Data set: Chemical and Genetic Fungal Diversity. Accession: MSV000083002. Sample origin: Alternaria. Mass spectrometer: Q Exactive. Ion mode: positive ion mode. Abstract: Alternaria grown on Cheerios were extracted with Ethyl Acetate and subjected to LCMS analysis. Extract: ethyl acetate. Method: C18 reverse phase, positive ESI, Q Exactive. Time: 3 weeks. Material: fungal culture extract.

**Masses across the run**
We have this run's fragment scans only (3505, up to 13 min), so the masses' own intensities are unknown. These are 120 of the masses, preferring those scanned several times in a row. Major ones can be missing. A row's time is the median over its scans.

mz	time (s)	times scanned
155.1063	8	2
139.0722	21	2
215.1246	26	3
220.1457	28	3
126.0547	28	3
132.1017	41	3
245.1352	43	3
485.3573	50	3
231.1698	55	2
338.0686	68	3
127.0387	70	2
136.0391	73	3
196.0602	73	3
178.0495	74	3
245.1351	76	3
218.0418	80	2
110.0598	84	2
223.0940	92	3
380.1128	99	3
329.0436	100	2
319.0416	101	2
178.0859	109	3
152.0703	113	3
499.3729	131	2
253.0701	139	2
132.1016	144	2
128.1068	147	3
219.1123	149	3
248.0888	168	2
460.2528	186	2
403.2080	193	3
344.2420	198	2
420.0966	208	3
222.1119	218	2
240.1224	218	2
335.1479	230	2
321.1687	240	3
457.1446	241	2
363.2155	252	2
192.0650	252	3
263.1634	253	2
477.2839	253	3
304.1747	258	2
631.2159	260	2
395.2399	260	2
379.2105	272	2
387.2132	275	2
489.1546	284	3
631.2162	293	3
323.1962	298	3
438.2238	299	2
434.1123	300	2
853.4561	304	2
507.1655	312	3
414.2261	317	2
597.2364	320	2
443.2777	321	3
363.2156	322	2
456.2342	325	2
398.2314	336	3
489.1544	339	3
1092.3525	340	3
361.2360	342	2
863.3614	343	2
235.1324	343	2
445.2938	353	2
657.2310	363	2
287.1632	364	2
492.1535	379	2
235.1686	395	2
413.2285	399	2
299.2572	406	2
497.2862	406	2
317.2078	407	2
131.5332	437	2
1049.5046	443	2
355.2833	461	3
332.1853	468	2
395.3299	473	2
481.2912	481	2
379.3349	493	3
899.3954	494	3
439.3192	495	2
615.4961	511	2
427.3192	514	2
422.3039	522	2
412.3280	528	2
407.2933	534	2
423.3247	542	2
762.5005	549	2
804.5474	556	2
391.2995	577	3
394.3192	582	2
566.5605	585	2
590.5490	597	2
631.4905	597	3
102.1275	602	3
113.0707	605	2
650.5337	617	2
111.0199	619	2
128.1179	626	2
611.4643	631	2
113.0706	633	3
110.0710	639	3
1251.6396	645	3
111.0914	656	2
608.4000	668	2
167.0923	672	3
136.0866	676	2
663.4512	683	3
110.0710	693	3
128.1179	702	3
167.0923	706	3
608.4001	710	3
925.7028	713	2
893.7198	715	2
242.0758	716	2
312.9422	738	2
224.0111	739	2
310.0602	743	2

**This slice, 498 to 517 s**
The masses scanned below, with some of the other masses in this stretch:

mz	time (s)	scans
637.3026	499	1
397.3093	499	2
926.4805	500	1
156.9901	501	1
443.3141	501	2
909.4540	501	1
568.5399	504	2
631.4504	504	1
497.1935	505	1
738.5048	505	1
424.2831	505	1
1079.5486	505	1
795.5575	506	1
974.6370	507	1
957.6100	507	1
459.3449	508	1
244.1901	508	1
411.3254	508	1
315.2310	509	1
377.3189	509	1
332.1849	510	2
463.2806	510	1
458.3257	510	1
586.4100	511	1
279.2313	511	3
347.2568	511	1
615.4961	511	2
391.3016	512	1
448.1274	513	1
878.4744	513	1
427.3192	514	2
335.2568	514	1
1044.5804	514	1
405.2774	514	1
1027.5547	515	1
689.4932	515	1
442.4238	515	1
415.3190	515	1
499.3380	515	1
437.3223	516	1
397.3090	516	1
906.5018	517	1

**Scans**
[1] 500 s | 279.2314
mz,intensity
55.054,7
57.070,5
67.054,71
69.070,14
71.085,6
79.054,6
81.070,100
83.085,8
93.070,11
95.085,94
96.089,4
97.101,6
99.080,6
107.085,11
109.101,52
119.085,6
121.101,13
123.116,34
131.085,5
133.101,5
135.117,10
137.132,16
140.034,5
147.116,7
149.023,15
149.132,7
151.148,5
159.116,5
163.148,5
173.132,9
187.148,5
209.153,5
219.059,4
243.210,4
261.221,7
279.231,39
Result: Composition C18H31O2+; not identified further.
Fragment ions:
m/z 55.054 C4H7+
m/z 57.070 C4H9+
m/z 67.054 C5H7+
m/z 69.070 C5H9+
m/z 71.085 C5H11+
m/z 79.054 C6H7+
m/z 81.070 C6H9+
m/z 83.085 C6H11+
m/z 93.070 C7H9+
m/z 95.085 C7H11+
m/z 97.101 C7H13+
m/z 99.080 C6H11O+
m/z 107.085 C8H11+
m/z 109.101 C8H13+
m/z 119.085 C9H11+
m/z 123.116 C9H15+
m/z 131.085 C10H11+
m/z 133.101 C10H13+
m/z 135.117 C10H15+
m/z 137.132 C10H17+
m/z 147.116 C11H15+
m/z 149.132 C11H17+
m/z 151.148 C11H19+
m/z 163.148 C12H19+
m/z 209.153 C13H21O2+ (C5H10 lost)
m/z 243.210 C18H27+ (2 H2O lost)
m/z 261.221 C18H29O+ (H2O lost)
m/z 279.231 C18H31O2+ precursor

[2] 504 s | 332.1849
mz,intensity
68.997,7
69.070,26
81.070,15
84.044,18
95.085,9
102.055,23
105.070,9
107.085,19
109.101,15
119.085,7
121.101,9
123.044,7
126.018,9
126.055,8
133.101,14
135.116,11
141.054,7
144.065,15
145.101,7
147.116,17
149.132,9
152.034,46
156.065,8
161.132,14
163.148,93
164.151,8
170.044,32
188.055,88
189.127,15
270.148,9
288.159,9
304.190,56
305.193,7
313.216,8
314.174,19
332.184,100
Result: Composition C19H26NO4+; not identified further.
Fragment ions:
m/z 68.997 C3HO2+
m/z 69.070 C5H9+
m/z 81.070 C6H9+
m/z 84.044 C4H6NO+
m/z 95.085 C7H11+
m/z 102.055 C4H8NO2+
m/z 105.070 C8H9+
m/z 107.085 C8H11+
m/z 109.101 C8H13+
m/z 119.085 C9H11+
m/z 123.044 C7H7O2+
m/z 126.018 C5H4NO3+
m/z 126.055 C6H8NO2+
m/z 133.101 C10H13+
m/z 135.116 C10H15+
m/z 141.054 C7H9O3+
m/z 144.065 C6H10NO3+
m/z 145.101 C11H13+
m/z 147.116 C11H15+
m/z 149.132 C11H17+
m/z 152.034 C7H6NO3+
m/z 156.065 C7H10NO3+
m/z 161.132 C12H17+
m/z 163.148 C12H19+
m/z 170.044 C7H8NO4+
m/z 189.127 C13H17O+
m/z 270.148 C17H20NO2+ (C2H6O2 lost)
m/z 288.159 C17H22NO3+ (C2H4O lost)
m/z 304.190 C18H26NO3+ (CO lost)
m/z 314.174 C19H24NO3+ (H2O lost)
m/z 332.184 C19H26NO4+ precursor

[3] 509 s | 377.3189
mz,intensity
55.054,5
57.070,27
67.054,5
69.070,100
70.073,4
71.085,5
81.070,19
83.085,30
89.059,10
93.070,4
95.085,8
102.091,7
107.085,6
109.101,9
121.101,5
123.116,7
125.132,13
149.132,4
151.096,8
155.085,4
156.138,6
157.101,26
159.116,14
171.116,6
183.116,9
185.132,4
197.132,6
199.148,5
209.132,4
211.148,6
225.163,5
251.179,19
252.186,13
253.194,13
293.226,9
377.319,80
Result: Composition C28H41+; not identified further. Likely class: Steroids and steroid derivatives.
Fragment ions:
m/z 55.054 C4H7+
m/z 57.070 C4H9+
m/z 67.054 C5H7+
m/z 69.070 C5H9+
m/z 71.085 C5H11+
m/z 81.070 C6H9+
m/z 83.085 C6H11+
m/z 95.085 C7H11+
m/z 107.085 C8H11+
m/z 109.101 C8H13+
m/z 123.116 C9H15+
m/z 125.132 C9H17+
m/z 157.101 C12H13+
m/z 159.116 C12H15+
m/z 171.116 C13H15+
m/z 183.116 C14H15+
m/z 197.132 C15H17+
m/z 199.148 C15H19+
m/z 209.132 C16H17+
m/z 211.148 C16H19+
m/z 225.163 C17H21+
m/z 251.179 C19H23+
m/z 252.186 C19H24+•
m/z 253.194 C19H25+
m/z 293.226 C22H29+ (C6H12 lost)
m/z 377.319 C28H41+ precursor

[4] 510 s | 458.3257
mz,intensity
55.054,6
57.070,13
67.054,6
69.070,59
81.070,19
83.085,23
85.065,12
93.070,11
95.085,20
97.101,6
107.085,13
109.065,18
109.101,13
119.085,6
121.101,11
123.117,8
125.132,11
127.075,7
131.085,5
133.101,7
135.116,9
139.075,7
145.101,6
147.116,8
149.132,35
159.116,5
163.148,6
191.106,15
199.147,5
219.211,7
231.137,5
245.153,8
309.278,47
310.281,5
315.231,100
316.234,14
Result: Tentatively Jiangxienone, CC(C)C(C)C=CC(C)C1CCC2C(=CC(=O)OC3(C)CCC=CC3=O)C(=O)CCC21C (C28H40O4, [M+NH4]+).
Structure candidates for C28H40O4 [M+NH4]+, most likely first:
Jiangxienone, CC(C)C(C)C=CC(C)C1CCC2C(=CC(=O)OC3(C)CCC=CC3=O)C(=O)CCC21C 0.59
other 0.41
Fragment ions:
m/z 55.054 C4H7+
m/z 57.070 C4H9+
m/z 67.054 C5H7+
m/z 69.070 C5H9+
m/z 81.070 C6H9+
m/z 83.085 C6H11+
m/z 85.065 C5H9O+
m/z 93.070 C7H9+
m/z 95.085 C7H11+
m/z 97.101 C7H13+
m/z 107.085 C8H11+
m/z 109.065 C7H9O+
m/z 109.101 C8H13+
m/z 119.085 C9H11+
m/z 123.117 C9H15+
m/z 125.132 C9H17+
m/z 127.075 C7H11O2+
m/z 131.085 C10H11+
m/z 133.101 C10H13+
m/z 135.116 C10H15+
m/z 139.075 C8H11O2+
m/z 145.101 C11H13+
m/z 147.116 C11H15+
m/z 149.132 C11H17+
m/z 159.116 C12H15+
m/z 163.148 C12H19+
m/z 191.106 C12H15O2+
m/z 199.147 C15H19+
m/z 219.211 C16H27+
m/z 231.137 C15H19O2+
m/z 245.153 C16H21O2+
m/z 309.278 C20H37O2+
m/z 315.231 C21H31O2+

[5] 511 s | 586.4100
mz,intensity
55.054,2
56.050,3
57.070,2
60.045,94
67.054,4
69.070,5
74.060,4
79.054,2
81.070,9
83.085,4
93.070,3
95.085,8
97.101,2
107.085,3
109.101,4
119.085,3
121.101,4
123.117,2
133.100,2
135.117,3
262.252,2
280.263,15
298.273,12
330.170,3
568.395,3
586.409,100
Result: Composition C35H56NO6+; not identified further.
Fragment ions:
m/z 60.045 C2H6NO+
m/z 67.054 C5H7+
m/z 69.070 C5H9+
m/z 81.070 C6H9+
m/z 83.085 C6H11+
m/z 95.085 C7H11+
m/z 109.101 C8H13+
m/z 280.263 C18H34NO+
m/z 298.273 C18H36NO2+
m/z 586.409 C35H56NO6+ precursor

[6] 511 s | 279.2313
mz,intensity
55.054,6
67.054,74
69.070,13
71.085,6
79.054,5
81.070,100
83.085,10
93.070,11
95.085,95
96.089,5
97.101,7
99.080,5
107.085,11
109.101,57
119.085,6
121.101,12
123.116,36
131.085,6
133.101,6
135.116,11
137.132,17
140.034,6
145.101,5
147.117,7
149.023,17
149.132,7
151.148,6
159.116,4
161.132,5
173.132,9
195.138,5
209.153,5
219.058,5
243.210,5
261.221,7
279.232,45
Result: Composition C18H31O2+; not identified further. Likely class: Fatty Acyls.
Fragment ions:
m/z 55.054 C4H7+
m/z 67.054 C5H7+
m/z 69.070 C5H9+
m/z 71.085 C5H11+
m/z 79.054 C6H7+
m/z 81.070 C6H9+
m/z 83.085 C6H11+
m/z 93.070 C7H9+
m/z 95.085 C7H11+
m/z 97.101 C7H13+
m/z 99.080 C6H11O+
m/z 107.085 C8H11+
m/z 109.101 C8H13+
m/z 119.085 C9H11+
m/z 123.116 C9H15+
m/z 131.085 C10H11+
m/z 133.101 C10H13+
m/z 135.116 C10H15+
m/z 137.132 C10H17+
m/z 145.101 C11H13+
m/z 147.117 C11H15+
m/z 149.132 C11H17+
m/z 151.148 C11H19+
m/z 161.132 C12H17+
m/z 195.138 C12H19O2+ (C6H12 lost)
m/z 209.153 C13H21O2+ (C5H10 lost)
m/z 243.210 C18H27+ (2 H2O lost)
m/z 261.221 C18H29O+ (H2O lost)
m/z 279.232 C18H31O2+ precursor

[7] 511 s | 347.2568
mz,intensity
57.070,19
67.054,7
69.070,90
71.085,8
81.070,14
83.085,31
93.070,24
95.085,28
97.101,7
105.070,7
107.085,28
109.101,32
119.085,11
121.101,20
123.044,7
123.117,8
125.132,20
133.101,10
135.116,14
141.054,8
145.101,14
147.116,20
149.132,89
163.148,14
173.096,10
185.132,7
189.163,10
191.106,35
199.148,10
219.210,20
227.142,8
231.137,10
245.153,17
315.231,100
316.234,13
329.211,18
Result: Likely formula C22H34O3 ([M+H]+, ion C22H35O3+).
Structure candidates for C22H34O3 [M+H]+, most likely first:
Volemolide, COC12CCC3(C)C(CCC3C(C)C=CC(C)C(C)C)C1=CC(=O)O2 0.43
COC(=O)C1=CC(=O)CCC2(C)C1CCC2C(C)C=CC(C)C(C)C 0.06
Demethylincisterol A5, CC(=CC(C)C1CCC2C3=CC(=O)OC3(O)CCC21C)C(C)C(C)C 0.04
other 0.47
Fragment ions:
m/z 57.070 C4H9+
m/z 67.054 C5H7+
m/z 69.070 C5H9+
m/z 71.085 C5H11+
m/z 81.070 C6H9+
m/z 83.085 C6H11+
m/z 93.070 C7H9+
m/z 95.085 C7H11+
m/z 97.101 C7H13+
m/z 105.070 C8H9+
m/z 107.085 C8H11+
m/z 109.101 C8H13+
m/z 119.085 C9H11+
m/z 123.044 C7H7O2+
m/z 123.117 C9H15+
m/z 125.132 C9H17+
m/z 133.101 C10H13+
m/z 135.116 C10H15+
m/z 141.054 C7H9O3+
m/z 145.101 C11H13+
m/z 147.116 C11H15+
m/z 149.132 C11H17+
m/z 163.148 C12H19+
m/z 173.096 C12H13O+
m/z 185.132 C14H17+
m/z 189.163 C14H21+
m/z 191.106 C12H15O2+
m/z 199.148 C15H19+
m/z 219.210 C16H27+
m/z 231.137 C15H19O2+
m/z 245.153 C16H21O2+
m/z 315.231 C21H31O2+ (CH4O lost)

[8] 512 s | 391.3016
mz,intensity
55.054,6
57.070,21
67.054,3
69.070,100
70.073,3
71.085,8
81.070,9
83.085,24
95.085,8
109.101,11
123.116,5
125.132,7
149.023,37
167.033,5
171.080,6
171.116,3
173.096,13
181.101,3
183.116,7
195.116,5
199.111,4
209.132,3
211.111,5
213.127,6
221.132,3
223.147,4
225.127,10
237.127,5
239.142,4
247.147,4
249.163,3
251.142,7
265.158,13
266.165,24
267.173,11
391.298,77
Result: Small ions: 125.132 C9H17+, 123.116 C9H15+, 109.101 C8H13+, 95.085 C7H11+, 83.085 C6H11+, 81.070 C6H9+, 71.085 C5H11+, 69.070 C5H9+, 57.070 C4H9+, 55.054 C4H7+. No confident formula. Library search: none.

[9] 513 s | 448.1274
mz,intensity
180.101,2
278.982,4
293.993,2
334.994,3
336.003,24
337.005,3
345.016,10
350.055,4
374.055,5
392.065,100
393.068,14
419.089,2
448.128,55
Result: Reads as metal adduct ion.

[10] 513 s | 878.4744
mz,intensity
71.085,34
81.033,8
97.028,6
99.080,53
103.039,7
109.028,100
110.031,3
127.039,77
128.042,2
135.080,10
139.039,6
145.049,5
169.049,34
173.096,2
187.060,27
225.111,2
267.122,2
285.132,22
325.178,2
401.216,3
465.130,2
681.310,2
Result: Likely formula C42H68O18 ([M+NH4]+, ion C42H72NO18+). This scan alone may not settle the call.
Fragment ions:
m/z 71.085 C5H11+
m/z 81.033 C5H5O+
m/z 97.028 C5H5O2+
m/z 99.080 C6H11O+
m/z 103.039 C4H7O3+
m/z 109.028 C6H5O2+
m/z 127.039 C6H7O3+
m/z 135.080 C9H11O+
m/z 139.039 C7H7O3+
m/z 145.049 C6H9O4+
m/z 169.049 C8H9O4+
m/z 187.060 C8H11O5+
m/z 285.132 C14H21O6+

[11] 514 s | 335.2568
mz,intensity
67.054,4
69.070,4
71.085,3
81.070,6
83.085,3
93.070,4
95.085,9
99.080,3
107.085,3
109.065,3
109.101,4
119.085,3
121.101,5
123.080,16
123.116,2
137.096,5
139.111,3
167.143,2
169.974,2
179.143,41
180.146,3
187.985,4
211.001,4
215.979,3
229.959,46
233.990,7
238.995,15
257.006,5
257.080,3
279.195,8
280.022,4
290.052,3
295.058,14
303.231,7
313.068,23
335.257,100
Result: Tentative composition C21H35O3+. This ion alone may not settle the call.

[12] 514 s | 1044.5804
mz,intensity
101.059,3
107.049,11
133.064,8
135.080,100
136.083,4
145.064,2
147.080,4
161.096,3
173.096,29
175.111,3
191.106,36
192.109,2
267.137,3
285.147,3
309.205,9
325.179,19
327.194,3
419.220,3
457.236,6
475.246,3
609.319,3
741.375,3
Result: Likely formula C63H78O12 ([M+NH4]+, ion C63H82NO12+).
Fragment ions:
m/z 107.049 C7H7O+
m/z 133.064 C9H9O+
m/z 135.080 C9H11O+
m/z 147.080 C10H11O+
m/z 173.096 C12H13O+
m/z 191.106 C12H15O2+
m/z 309.205 C18H29O4+
m/z 325.179 C21H25O3+
m/z 457.236 C30H33O4+

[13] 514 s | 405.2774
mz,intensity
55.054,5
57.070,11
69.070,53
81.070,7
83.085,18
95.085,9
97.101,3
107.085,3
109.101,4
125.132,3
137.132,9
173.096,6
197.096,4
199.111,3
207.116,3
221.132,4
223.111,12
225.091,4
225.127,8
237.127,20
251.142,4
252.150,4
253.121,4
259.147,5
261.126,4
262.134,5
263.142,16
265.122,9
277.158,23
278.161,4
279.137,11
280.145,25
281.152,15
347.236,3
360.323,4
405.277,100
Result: Tentative composition C28H37O2+.
Fragment ions:
m/z 55.054 C4H7+
m/z 57.070 C4H9+
m/z 69.070 C5H9+
m/z 81.070 C6H9+
m/z 83.085 C6H11+
m/z 95.085 C7H11+
m/z 97.101 C7H13+
m/z 107.085 C8H11+
m/z 109.101 C8H13+
m/z 125.132 C9H17+
m/z 137.132 C10H17+
m/z 173.096 C12H13O+
m/z 197.096 C14H13O+
m/z 199.111 C14H15O+
m/z 207.116 C16H15+
m/z 221.132 C17H17+
m/z 223.111 C16H15O+
m/z 225.091 C15H13O2+
m/z 225.127 C16H17O+
m/z 237.127 C17H17O+
m/z 251.142 C18H19O+
m/z 253.121 C17H17O2+
m/z 259.147 C20H19+
m/z 261.126 C19H17O+
m/z 263.142 C19H19O+
m/z 265.122 C18H17O2+
m/z 277.158 C20H21O+
m/z 279.137 C19H19O2+
m/z 280.145 C19H20O2+•
m/z 281.152 C19H21O2+
m/z 347.236 C25H31O+ (C3H6O lost)
m/z 405.277 C28H37O2+ precursor

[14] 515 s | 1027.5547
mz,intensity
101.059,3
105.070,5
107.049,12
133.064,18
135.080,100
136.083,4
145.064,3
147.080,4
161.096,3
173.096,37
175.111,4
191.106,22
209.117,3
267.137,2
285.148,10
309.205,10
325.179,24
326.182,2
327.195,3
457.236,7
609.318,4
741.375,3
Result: Elutes with scan 12, and together they fit one molecule, C63H78O12, as [M+NH4]+ there and [M+H]+ here. That would make the ion C63H79O12+.
Fragment ions:
m/z 105.070 C8H9+
m/z 107.049 C7H7O+
m/z 133.064 C9H9O+
m/z 135.080 C9H11O+
m/z 147.080 C10H11O+
m/z 173.096 C12H13O+
m/z 191.106 C12H15O2+
m/z 285.148 C18H21O3+
m/z 309.205 C18H29O4+
m/z 325.179 C21H25O3+
m/z 457.236 C30H33O4+
m/z 609.318 C39H45O6+

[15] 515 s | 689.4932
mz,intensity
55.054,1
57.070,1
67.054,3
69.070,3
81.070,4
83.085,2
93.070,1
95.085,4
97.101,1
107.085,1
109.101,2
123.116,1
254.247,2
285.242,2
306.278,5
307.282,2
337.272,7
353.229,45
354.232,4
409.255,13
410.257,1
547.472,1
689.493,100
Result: Tentative composition C39H70NaO8+. This ion alone may not settle the call.
Fragment ions:
m/z 67.054 C5H7+
m/z 69.070 C5H9+
m/z 81.070 C6H9+
m/z 95.085 C7H11+
m/z 109.101 C8H13+
m/z 285.242 C17H33O3+
m/z 337.272 C21H37O3+
m/z 353.229 C18H34NaO5+
m/z 409.255 C21H38NaO6+
m/z 689.493 C39H70NaO8+ precursor

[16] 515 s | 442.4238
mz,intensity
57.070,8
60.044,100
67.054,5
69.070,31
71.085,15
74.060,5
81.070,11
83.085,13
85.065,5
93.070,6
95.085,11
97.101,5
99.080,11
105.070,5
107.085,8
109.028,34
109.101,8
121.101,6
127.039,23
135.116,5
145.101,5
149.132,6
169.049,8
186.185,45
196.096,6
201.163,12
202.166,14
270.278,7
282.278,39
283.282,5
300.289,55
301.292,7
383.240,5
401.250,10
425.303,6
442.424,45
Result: Tentatively the lipid Cer 27:0;O2 (C27H55NO3, [M+H]+).
Fragment ions:
m/z 57.070 C4H9+
m/z 60.044 C2H6NO+
m/z 67.054 C5H7+
m/z 69.070 C5H9+
m/z 71.085 C5H11+
m/z 74.060 C3H8NO+
m/z 81.070 C6H9+
m/z 83.085 C6H11+
m/z 85.065 C5H9O+
m/z 93.070 C7H9+
m/z 95.085 C7H11+
m/z 97.101 C7H13+
m/z 99.080 C6H11O+
m/z 105.070 C8H9+
m/z 107.085 C8H11+
m/z 109.101 C8H13+
m/z 135.116 C10H15+
m/z 145.101 C11H13+
m/z 149.132 C11H17+
m/z 186.185 C11H24NO+
m/z 201.163 C15H21+
m/z 270.278 C17H36NO+
m/z 282.278 C18H36NO+
m/z 300.289 C18H38NO2+
m/z 442.424 C27H56NO3+ precursor

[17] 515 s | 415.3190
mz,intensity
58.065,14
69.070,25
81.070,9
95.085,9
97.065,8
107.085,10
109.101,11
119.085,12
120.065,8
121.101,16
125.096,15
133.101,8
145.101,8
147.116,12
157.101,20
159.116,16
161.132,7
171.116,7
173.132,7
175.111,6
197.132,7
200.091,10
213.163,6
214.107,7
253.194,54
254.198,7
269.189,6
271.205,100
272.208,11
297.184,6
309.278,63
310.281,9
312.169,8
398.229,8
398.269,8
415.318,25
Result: Likely formula C27H42O3 ([M+H]+, ion C27H43O3+).
Structure candidates for C27H42O3 [M+H]+, most likely first:
diosgenin, CC1CCC2(OC1)OC1CC3C4CC=C5CC(O)CCC5(C)C4CCC3(C)C1C2C 0.18
CC1CCC2(OC1)OC1CC3C4CC(O)C5CC=CCC5(C)C4CCC3(C)C1C2C 0.05
other 0.77
Fragment ions:
m/z 69.070 C5H9+
m/z 81.070 C6H9+
m/z 95.085 C7H11+
m/z 97.065 C6H9O+
m/z 107.085 C8H11+
m/z 109.101 C8H13+
m/z 119.085 C9H11+
m/z 125.096 C8H13O+
m/z 133.101 C10H13+
m/z 145.101 C11H13+
m/z 147.116 C11H15+
m/z 157.101 C12H13+
m/z 159.116 C12H15+
m/z 161.132 C12H17+
m/z 171.116 C13H15+
m/z 173.132 C13H17+
m/z 175.111 C12H15O+
m/z 197.132 C15H17+
m/z 213.163 C16H21+
m/z 253.194 C19H25+
m/z 269.189 C19H25O+
m/z 271.205 C19H27O+
m/z 309.278 C20H37O2+
m/z 415.318 C27H43O3+ precursor

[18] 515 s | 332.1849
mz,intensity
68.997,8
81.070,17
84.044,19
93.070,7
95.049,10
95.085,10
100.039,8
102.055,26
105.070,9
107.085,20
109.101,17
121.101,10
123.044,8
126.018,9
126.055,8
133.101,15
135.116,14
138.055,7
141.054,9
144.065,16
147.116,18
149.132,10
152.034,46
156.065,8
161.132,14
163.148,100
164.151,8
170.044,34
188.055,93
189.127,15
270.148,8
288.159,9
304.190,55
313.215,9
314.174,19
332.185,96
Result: Composition C19H26NO4+; not identified further.
Fragment ions:
m/z 68.997 C3HO2+
m/z 81.070 C6H9+
m/z 84.044 C4H6NO+
m/z 93.070 C7H9+
m/z 95.049 C6H7O+
m/z 95.085 C7H11+
m/z 100.039 C4H6NO2+
m/z 102.055 C4H8NO2+
m/z 105.070 C8H9+
m/z 107.085 C8H11+
m/z 109.101 C8H13+
m/z 123.044 C7H7O2+
m/z 126.018 C5H4NO3+
m/z 126.055 C6H8NO2+
m/z 133.101 C10H13+
m/z 135.116 C10H15+
m/z 138.055 C7H8NO2+
m/z 141.054 C7H9O3+
m/z 144.065 C6H10NO3+
m/z 147.116 C11H15+
m/z 149.132 C11H17+
m/z 152.034 C7H6NO3+
m/z 156.065 C7H10NO3+
m/z 161.132 C12H17+
m/z 163.148 C12H19+
m/z 170.044 C7H8NO4+
m/z 189.127 C13H17O+
m/z 270.148 C17H20NO2+ (C2H6O2 lost)
m/z 288.159 C17H22NO3+ (C2H4O lost)
m/z 304.190 C18H26NO3+ (CO lost)
m/z 314.174 C19H24NO3+ (H2O lost)
m/z 332.185 C19H26NO4+ precursor

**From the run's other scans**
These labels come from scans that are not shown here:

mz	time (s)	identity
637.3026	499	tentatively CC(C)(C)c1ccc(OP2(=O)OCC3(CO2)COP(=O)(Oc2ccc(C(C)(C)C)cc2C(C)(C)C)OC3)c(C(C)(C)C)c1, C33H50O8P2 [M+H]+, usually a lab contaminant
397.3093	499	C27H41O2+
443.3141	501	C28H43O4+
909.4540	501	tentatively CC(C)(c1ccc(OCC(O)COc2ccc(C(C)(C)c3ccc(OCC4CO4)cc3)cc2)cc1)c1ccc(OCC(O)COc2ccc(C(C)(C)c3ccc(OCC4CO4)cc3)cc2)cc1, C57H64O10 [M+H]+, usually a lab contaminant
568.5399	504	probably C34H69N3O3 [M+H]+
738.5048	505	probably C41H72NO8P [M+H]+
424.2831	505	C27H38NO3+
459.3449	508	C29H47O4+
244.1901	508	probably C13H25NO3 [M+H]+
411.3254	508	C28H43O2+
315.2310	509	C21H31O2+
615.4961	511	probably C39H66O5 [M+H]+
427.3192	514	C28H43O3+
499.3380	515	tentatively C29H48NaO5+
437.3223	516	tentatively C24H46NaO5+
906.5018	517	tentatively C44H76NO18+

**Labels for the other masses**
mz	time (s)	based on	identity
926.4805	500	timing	probably [M+NH4]+ of the molecule that gives 909.4540 (C57H64O10), usually a lab contaminant
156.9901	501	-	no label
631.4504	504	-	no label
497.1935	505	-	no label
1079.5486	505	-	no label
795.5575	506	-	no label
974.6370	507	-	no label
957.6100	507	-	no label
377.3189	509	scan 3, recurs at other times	C28H41+ (perhaps background, or a peak's tail)
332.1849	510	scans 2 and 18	C19H26NO4+
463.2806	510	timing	probably [M+Na]+ of the molecule that gives 458.3257 (tentatively Jiangxienone)
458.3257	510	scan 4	tentatively Jiangxienone, C28H40O4 [M+NH4]+
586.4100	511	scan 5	C35H56NO6+
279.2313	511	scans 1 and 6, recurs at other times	C18H31O2+ (perhaps background, or a peak's tail)
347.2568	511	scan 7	probably C22H34O3 [M+H]+
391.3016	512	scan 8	no label
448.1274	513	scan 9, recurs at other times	probably a metal adduct ion (perhaps background, or a peak's tail)
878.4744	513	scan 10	probably C42H68O18 [M+NH4]+
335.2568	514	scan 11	tentatively C21H35O3+
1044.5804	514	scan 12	probably C63H78O12 [M+NH4]+
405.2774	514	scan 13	tentatively C28H37O2+
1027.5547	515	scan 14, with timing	probably [M+H]+ of the molecule that gives 1044.5804 (C63H78O12)
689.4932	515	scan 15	tentatively C39H70NaO8+
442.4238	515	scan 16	tentatively Cer 27:0;O2, C27H55NO3 [M+H]+
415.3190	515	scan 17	probably C27H42O3 [M+H]+
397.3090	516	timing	probably [M+H-H2O]+ of the molecule that gives 415.3190 (C27H42O3)

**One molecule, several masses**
- At 501 s, 2 masses probably come from one molecule, tentatively CC(C)(c1ccc(OCC(O)COc2ccc(C(C)(C)c3ccc(OCC4CO4)cc3)cc2)cc1)c1ccc(OCC(O)COc2ccc(C(C)(C)c3ccc(OCC4CO4)cc3)cc2)cc1 (C57H64O10), usually a lab contaminant: 909.4540 [M+H]+ and 926.4805 [M+NH4]+.
- At 510 s, 2 masses probably come from one molecule, tentatively Jiangxienone (C28H40O4): 458.3257 [M+NH4]+ and 463.2806 [M+Na]+.
- At 514 s, 2 masses probably come from one molecule, C63H78O12: 1044.5804 [M+NH4]+ and 1027.5547 [M+H]+.
- At 515 s, 2 masses probably come from one molecule, C27H42O3: 415.3190 [M+H]+ and 397.3090 [M+H-H2O]+.